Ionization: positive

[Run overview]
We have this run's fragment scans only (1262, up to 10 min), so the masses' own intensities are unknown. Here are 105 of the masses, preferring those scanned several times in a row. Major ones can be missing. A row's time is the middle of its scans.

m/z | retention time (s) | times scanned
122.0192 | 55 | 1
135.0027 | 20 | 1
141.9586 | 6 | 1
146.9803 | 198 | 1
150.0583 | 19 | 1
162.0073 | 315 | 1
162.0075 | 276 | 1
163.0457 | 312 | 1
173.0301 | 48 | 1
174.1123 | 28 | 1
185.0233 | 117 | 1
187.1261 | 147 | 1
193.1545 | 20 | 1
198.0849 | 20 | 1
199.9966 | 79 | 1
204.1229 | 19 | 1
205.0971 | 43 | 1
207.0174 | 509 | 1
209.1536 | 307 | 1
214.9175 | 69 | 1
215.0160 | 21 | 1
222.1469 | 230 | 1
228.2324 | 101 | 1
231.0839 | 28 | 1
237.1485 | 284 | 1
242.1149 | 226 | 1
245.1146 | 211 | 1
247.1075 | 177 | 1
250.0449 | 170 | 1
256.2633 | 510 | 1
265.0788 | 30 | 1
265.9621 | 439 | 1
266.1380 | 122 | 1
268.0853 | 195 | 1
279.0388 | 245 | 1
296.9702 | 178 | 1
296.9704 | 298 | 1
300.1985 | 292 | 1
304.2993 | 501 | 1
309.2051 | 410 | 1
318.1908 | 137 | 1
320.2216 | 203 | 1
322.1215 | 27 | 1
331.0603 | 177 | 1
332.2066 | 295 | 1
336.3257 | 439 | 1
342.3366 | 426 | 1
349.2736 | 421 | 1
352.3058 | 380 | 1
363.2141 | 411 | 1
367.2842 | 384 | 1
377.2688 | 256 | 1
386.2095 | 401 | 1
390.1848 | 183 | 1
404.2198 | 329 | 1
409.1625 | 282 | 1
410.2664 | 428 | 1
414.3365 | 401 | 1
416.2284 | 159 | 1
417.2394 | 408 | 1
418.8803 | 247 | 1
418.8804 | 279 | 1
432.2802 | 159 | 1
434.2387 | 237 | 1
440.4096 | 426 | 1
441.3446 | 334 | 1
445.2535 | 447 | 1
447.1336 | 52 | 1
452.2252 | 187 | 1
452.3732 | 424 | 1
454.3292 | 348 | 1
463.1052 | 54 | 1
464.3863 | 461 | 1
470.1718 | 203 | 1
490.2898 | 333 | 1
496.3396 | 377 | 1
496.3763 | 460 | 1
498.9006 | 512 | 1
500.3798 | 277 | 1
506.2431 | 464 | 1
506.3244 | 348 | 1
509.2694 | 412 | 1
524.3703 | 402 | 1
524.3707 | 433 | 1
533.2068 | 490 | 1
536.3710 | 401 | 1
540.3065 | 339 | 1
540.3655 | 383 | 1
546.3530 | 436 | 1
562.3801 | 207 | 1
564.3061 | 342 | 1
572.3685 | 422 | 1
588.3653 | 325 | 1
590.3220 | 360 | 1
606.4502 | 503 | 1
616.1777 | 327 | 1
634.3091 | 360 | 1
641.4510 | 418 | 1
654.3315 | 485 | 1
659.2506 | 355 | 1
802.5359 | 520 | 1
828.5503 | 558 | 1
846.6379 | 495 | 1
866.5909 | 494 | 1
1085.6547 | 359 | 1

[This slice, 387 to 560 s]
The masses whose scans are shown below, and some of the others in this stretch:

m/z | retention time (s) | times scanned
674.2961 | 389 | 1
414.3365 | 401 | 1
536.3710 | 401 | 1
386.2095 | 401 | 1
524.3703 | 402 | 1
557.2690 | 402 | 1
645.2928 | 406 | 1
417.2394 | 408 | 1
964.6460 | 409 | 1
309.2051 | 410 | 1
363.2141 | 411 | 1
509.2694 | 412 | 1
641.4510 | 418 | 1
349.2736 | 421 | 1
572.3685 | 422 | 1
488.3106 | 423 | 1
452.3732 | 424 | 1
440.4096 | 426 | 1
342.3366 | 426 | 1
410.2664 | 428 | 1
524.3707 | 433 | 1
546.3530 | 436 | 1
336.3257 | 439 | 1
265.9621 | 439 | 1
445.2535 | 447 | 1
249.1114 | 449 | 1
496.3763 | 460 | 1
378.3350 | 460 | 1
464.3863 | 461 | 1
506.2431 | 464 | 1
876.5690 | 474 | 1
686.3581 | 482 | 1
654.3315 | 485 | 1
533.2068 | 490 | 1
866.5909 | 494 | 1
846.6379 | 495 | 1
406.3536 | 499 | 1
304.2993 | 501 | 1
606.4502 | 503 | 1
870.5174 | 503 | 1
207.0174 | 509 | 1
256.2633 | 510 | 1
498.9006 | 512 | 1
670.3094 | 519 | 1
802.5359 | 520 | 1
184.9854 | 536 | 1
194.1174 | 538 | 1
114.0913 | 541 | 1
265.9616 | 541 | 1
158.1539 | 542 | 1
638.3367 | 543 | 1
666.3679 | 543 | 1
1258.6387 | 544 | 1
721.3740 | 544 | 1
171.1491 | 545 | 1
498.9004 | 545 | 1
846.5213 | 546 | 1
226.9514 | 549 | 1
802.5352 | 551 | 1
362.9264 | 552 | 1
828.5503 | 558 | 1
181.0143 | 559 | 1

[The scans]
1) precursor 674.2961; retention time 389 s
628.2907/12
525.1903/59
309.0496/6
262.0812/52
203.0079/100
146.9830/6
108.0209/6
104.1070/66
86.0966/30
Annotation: Losses from the precursor: CH2O2 to 628.2907. Fragments with one fitting formula: 104.1070 C5H14NO+, 86.0966 C5H12N+. Possible markers: 104.1070 (choline), 86.0966 (leucine or isoleucine immonium).

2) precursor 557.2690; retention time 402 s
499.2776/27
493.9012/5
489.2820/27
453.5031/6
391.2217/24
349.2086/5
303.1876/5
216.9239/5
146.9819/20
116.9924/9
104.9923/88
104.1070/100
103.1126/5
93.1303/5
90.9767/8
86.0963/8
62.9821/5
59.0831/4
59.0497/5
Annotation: Fragments with one fitting formula: 104.1070 C5H14NO+, 86.0963 C5H12N+. Possible markers: 104.1070 (choline).

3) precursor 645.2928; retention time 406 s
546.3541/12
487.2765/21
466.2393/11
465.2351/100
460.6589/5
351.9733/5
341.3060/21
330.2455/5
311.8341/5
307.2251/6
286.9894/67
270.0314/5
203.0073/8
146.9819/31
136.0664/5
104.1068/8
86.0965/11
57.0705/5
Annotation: Fragments with one fitting formula: 104.1068 C5H14NO+, 86.0965 C5H12N+.

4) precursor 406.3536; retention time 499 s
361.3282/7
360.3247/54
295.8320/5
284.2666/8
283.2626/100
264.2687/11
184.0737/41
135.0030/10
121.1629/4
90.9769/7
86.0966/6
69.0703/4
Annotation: Formula candidates: C22H48NO5+, score 0.14. Fragments with one fitting formula: 86.0966 C5H12N+.

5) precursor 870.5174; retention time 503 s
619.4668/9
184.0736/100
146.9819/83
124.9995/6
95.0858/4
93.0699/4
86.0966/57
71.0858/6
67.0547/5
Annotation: Fragments with one fitting formula: 86.0966 C5H12N+, 71.0858 C5H11+.

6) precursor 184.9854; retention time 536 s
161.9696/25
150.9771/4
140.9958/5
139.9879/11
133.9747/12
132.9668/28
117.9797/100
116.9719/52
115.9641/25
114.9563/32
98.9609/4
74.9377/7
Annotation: Likely inorganic or metal-containing ion. Estimated probability 0.80.

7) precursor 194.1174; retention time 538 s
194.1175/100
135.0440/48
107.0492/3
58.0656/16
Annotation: [M]+ of C11H16NO2; best candidate, uncertain: (4-carboxyphenyl)methyl-trimethylazanium, C[N+](C)(C)Cc1ccc(C(=O)O)cc1. Estimated probability 0.58.
Peaks:
194.1175 C11H16NO2+ (precursor)
135.0440 C8H7O2+
107.0492 C7H7O+
58.0656 C3H8N+
Structure candidates for C11H16NO2 [M]+, most likely first:
0.58 (4-carboxyphenyl)methyl-trimethylazanium, C[N+](C)(C)Cc1ccc(C(=O)O)cc1
0.06 (3-carboxyphenyl)methyl-trimethylazanium, C[N+](C)(C)Cc1cccc(C(=O)O)c1
0.36 something else

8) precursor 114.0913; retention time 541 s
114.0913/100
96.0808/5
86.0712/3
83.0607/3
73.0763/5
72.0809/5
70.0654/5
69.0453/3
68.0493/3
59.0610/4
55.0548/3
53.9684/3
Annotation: Best ion formula, uncertain: C6H12NO+.

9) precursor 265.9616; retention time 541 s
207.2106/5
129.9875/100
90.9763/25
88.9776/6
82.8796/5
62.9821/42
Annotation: Likely inorganic or metal-containing ion. Estimated probability 0.80.

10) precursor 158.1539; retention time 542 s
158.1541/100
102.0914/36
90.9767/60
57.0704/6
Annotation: Ion C9H20NO+, likely [M+H]+ of C9H19NO; structure open.

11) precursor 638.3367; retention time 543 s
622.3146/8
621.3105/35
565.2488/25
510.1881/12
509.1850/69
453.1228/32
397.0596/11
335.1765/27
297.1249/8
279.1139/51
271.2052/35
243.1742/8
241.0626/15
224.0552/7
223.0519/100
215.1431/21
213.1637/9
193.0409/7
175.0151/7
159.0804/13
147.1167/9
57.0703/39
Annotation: [M+NH4]+ of C33H50O7P2; best candidate, uncertain: CC(C)(C)c1ccc(OP2OCC3(CO2)COP(=O)(Oc2ccc(C(C)(C)C)cc2C(C)(C)C)OC3)c(C(C)(C)C)c1. Estimated probability 0.55.
Peaks:
621.3105 C33H51O7P2+
565.2488 C29H43O7P2+
509.1850 C25H35O7P2+
453.1228 C21H27O7P2+
397.0596 C17H19O7P2+
335.1765 C19H28O3P+
297.1249 C15H22O4P+
279.1139 C15H20O3P+
271.2052 C19H27O+
243.1742 C17H23O+
241.0626 C11H14O4P+
223.0519 C11H12O3P+
215.1431 C15H19O+
213.1637 C16H21+
175.0151 C6H8O4P+
159.0804 C11H11O+
147.1167 C11H15+
57.0703 C4H9+
Structure candidates for C33H50O7P2 [M+NH4]+, most likely first:
0.55 CC(C)(C)c1ccc(OP2OCC3(CO2)COP(=O)(Oc2ccc(C(C)(C)C)cc2C(C)(C)C)OC3)c(C(C)(C)C)c1
0.45 something else

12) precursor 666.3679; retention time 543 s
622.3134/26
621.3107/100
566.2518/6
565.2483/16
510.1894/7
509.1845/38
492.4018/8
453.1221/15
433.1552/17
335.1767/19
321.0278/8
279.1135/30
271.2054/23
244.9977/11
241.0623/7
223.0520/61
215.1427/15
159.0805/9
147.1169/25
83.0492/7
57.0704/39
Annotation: Formula candidates: C35H58NO7P2+, score 0.26. Losses from the precursor: C2H7N to 621.3107. Fragments with one fitting formula: 147.1169 C11H15+, 83.0492 C5H7O+, 57.0704 C4H9+.

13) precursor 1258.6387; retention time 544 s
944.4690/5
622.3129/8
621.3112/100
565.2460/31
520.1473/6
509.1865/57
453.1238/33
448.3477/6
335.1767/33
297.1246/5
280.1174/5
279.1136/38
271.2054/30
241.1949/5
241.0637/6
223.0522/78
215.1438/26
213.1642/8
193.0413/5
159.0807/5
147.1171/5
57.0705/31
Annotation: Comes out with scan 11, and the two masses fit one molecule, C33H50O7P2, as [M+NH4]+ there and [2M+NH4]+ here. Going by this scan only: Fragments with one fitting formula: 147.1171 C11H15+, 57.0705 C4H9+.

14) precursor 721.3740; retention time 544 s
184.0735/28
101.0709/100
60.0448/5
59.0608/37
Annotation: Fragments with one fitting formula: 101.0709 C4H9N2O+, 60.0448 C2H6NO+, 59.0608 C2H7N2+.

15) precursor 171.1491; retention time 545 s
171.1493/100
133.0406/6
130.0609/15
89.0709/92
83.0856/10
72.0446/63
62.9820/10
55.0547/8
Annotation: Ion C9H19N2O+, likely [M+H]+ of C9H18N2O; structure open. Estimated probability 0.89.
Peaks:
171.1493 C9H19N2O+ (precursor)
89.0709 C3H9N2O+
83.0856 C6H11+
72.0446 C3H6NO+
55.0547 C4H7+
Structure candidates for C9H18N2O [M+H]+, most likely first:
0.28 3-Cyclohexyl-1,1-dimethylurea, CN(C)C(=O)NC1CCCCC1
0.72 something else

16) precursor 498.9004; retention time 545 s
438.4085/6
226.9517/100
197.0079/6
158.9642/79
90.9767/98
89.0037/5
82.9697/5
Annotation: Likely salt cluster ion. Estimated probability 0.96.

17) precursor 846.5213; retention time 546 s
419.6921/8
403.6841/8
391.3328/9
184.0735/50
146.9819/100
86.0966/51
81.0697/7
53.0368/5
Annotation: Fragments with one fitting formula: 86.0966 C5H12N+, 81.0697 C6H9+.

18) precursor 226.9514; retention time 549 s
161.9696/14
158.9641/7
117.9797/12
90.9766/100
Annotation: Likely salt cluster ion. Estimated probability 0.80.

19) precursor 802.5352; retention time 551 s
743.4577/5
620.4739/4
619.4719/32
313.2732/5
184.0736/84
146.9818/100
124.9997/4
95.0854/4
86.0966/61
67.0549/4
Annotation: Composition C44H78NNaO8P+; not identified further. Estimated probability 0.97. Likely class: Glycerophospholipids.
Peaks:
313.2732 C19H37O3+
146.9818 C2H5NaO4P+
95.0854 C7H11+
86.0966 C5H12N+
67.0549 C5H7+

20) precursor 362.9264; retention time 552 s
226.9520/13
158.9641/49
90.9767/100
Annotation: Likely salt cluster ion. Estimated probability 0.94.

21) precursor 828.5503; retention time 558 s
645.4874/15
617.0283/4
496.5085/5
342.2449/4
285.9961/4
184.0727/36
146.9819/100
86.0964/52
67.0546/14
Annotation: Probably PC 38:6, C46H80NO8P, as [M+Na]+. Estimated probability 0.88.
Peaks:
496.5085 C32H66NO2+
146.9819 C2H5NaO4P+
86.0964 C5H12N+
67.0546 C5H7+

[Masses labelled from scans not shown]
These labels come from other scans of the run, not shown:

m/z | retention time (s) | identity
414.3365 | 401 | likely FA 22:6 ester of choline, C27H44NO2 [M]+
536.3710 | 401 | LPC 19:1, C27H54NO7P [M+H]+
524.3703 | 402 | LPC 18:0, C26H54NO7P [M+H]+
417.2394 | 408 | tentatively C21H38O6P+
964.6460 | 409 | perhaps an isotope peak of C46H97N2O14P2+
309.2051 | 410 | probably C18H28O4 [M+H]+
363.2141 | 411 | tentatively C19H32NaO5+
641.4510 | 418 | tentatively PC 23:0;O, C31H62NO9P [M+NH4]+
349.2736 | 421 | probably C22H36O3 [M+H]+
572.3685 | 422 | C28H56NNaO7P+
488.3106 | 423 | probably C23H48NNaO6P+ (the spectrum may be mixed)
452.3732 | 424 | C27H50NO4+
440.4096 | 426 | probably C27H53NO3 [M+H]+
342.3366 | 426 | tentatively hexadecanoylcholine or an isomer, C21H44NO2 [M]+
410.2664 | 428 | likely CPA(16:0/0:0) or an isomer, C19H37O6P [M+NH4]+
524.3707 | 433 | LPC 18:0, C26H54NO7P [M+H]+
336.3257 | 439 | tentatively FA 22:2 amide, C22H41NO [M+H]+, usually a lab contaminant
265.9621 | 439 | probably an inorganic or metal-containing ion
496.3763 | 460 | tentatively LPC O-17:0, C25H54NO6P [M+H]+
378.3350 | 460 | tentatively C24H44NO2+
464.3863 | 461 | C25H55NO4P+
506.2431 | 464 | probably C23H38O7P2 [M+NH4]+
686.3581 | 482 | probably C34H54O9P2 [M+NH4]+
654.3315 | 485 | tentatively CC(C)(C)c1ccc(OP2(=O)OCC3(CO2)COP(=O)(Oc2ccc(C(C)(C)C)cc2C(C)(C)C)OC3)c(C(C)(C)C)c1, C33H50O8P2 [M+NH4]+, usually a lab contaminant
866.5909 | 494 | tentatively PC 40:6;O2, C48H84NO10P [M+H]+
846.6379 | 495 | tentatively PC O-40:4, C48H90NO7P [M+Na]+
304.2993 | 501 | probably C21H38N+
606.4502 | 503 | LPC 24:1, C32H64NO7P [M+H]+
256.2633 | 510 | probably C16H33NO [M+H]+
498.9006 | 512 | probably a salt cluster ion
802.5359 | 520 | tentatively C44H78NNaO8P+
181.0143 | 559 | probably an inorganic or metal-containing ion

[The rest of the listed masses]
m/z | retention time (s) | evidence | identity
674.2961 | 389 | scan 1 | unlabelled
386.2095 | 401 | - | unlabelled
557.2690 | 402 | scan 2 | unlabelled
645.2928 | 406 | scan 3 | unlabelled
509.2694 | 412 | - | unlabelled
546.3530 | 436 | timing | probably [M+Na]+ of the molecule that gives 524.3707 (LPC 18:0)
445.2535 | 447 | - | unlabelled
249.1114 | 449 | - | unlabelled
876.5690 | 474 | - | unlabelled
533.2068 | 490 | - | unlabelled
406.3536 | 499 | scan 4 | unlabelled
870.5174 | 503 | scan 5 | unlabelled
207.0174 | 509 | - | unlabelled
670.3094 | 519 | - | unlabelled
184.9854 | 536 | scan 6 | probably an inorganic or metal-containing ion
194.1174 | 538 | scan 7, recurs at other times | tentatively (4-carboxyphenyl)methyl-trimethylazanium, C11H16NO2 [M]+, usually a lab contaminant (perhaps background, or a peak's tail)
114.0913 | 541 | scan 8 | tentatively C6H12NO+
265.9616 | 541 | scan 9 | probably an inorganic or metal-containing ion
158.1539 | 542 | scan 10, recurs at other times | probably C9H19NO [M+H]+ (perhaps background, or a peak's tail)
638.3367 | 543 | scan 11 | tentatively CC(C)(C)c1ccc(OP2OCC3(CO2)COP(=O)(Oc2ccc(C(C)(C)C)cc2C(C)(C)C)OC3)c(C(C)(C)C)c1, C33H50O7P2 [M+NH4]+, usually a lab contaminant
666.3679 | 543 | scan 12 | unlabelled
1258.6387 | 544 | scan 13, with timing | probably [2M+NH4]+ of the molecule that gives 638.3367 (C33H50O7P2), usually a lab contaminant
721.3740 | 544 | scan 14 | unlabelled
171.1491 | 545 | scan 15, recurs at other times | probably C9H18N2O [M+H]+ (perhaps background, or a peak's tail)
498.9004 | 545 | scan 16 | probably a salt cluster ion
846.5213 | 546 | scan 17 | unlabelled
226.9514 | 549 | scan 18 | probably a salt cluster ion
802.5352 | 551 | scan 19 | C44H78NNaO8P+
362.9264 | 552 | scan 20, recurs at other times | probably a salt cluster ion (perhaps background, or a peak's tail)
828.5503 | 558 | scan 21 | likely PC 38:6, C46H80NO8P [M+Na]+

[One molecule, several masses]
- At 433 s, 2 masses probably come from one molecule, LPC 18:0 (C26H54NO7P): 524.3707 [M+H]+ and 546.3530 [M+Na]+.
- At 543 s, 2 masses probably come from one molecule, tentatively CC(C)(C)c1ccc(OP2OCC3(CO2)COP(=O)(Oc2ccc(C(C)(C)C)cc2C(C)(C)C)OC3)c(C(C)(C)C)c1 (C33H50O7P2), usually a lab contaminant: 638.3367 [M+NH4]+ and 1258.6387 [2M+NH4]+.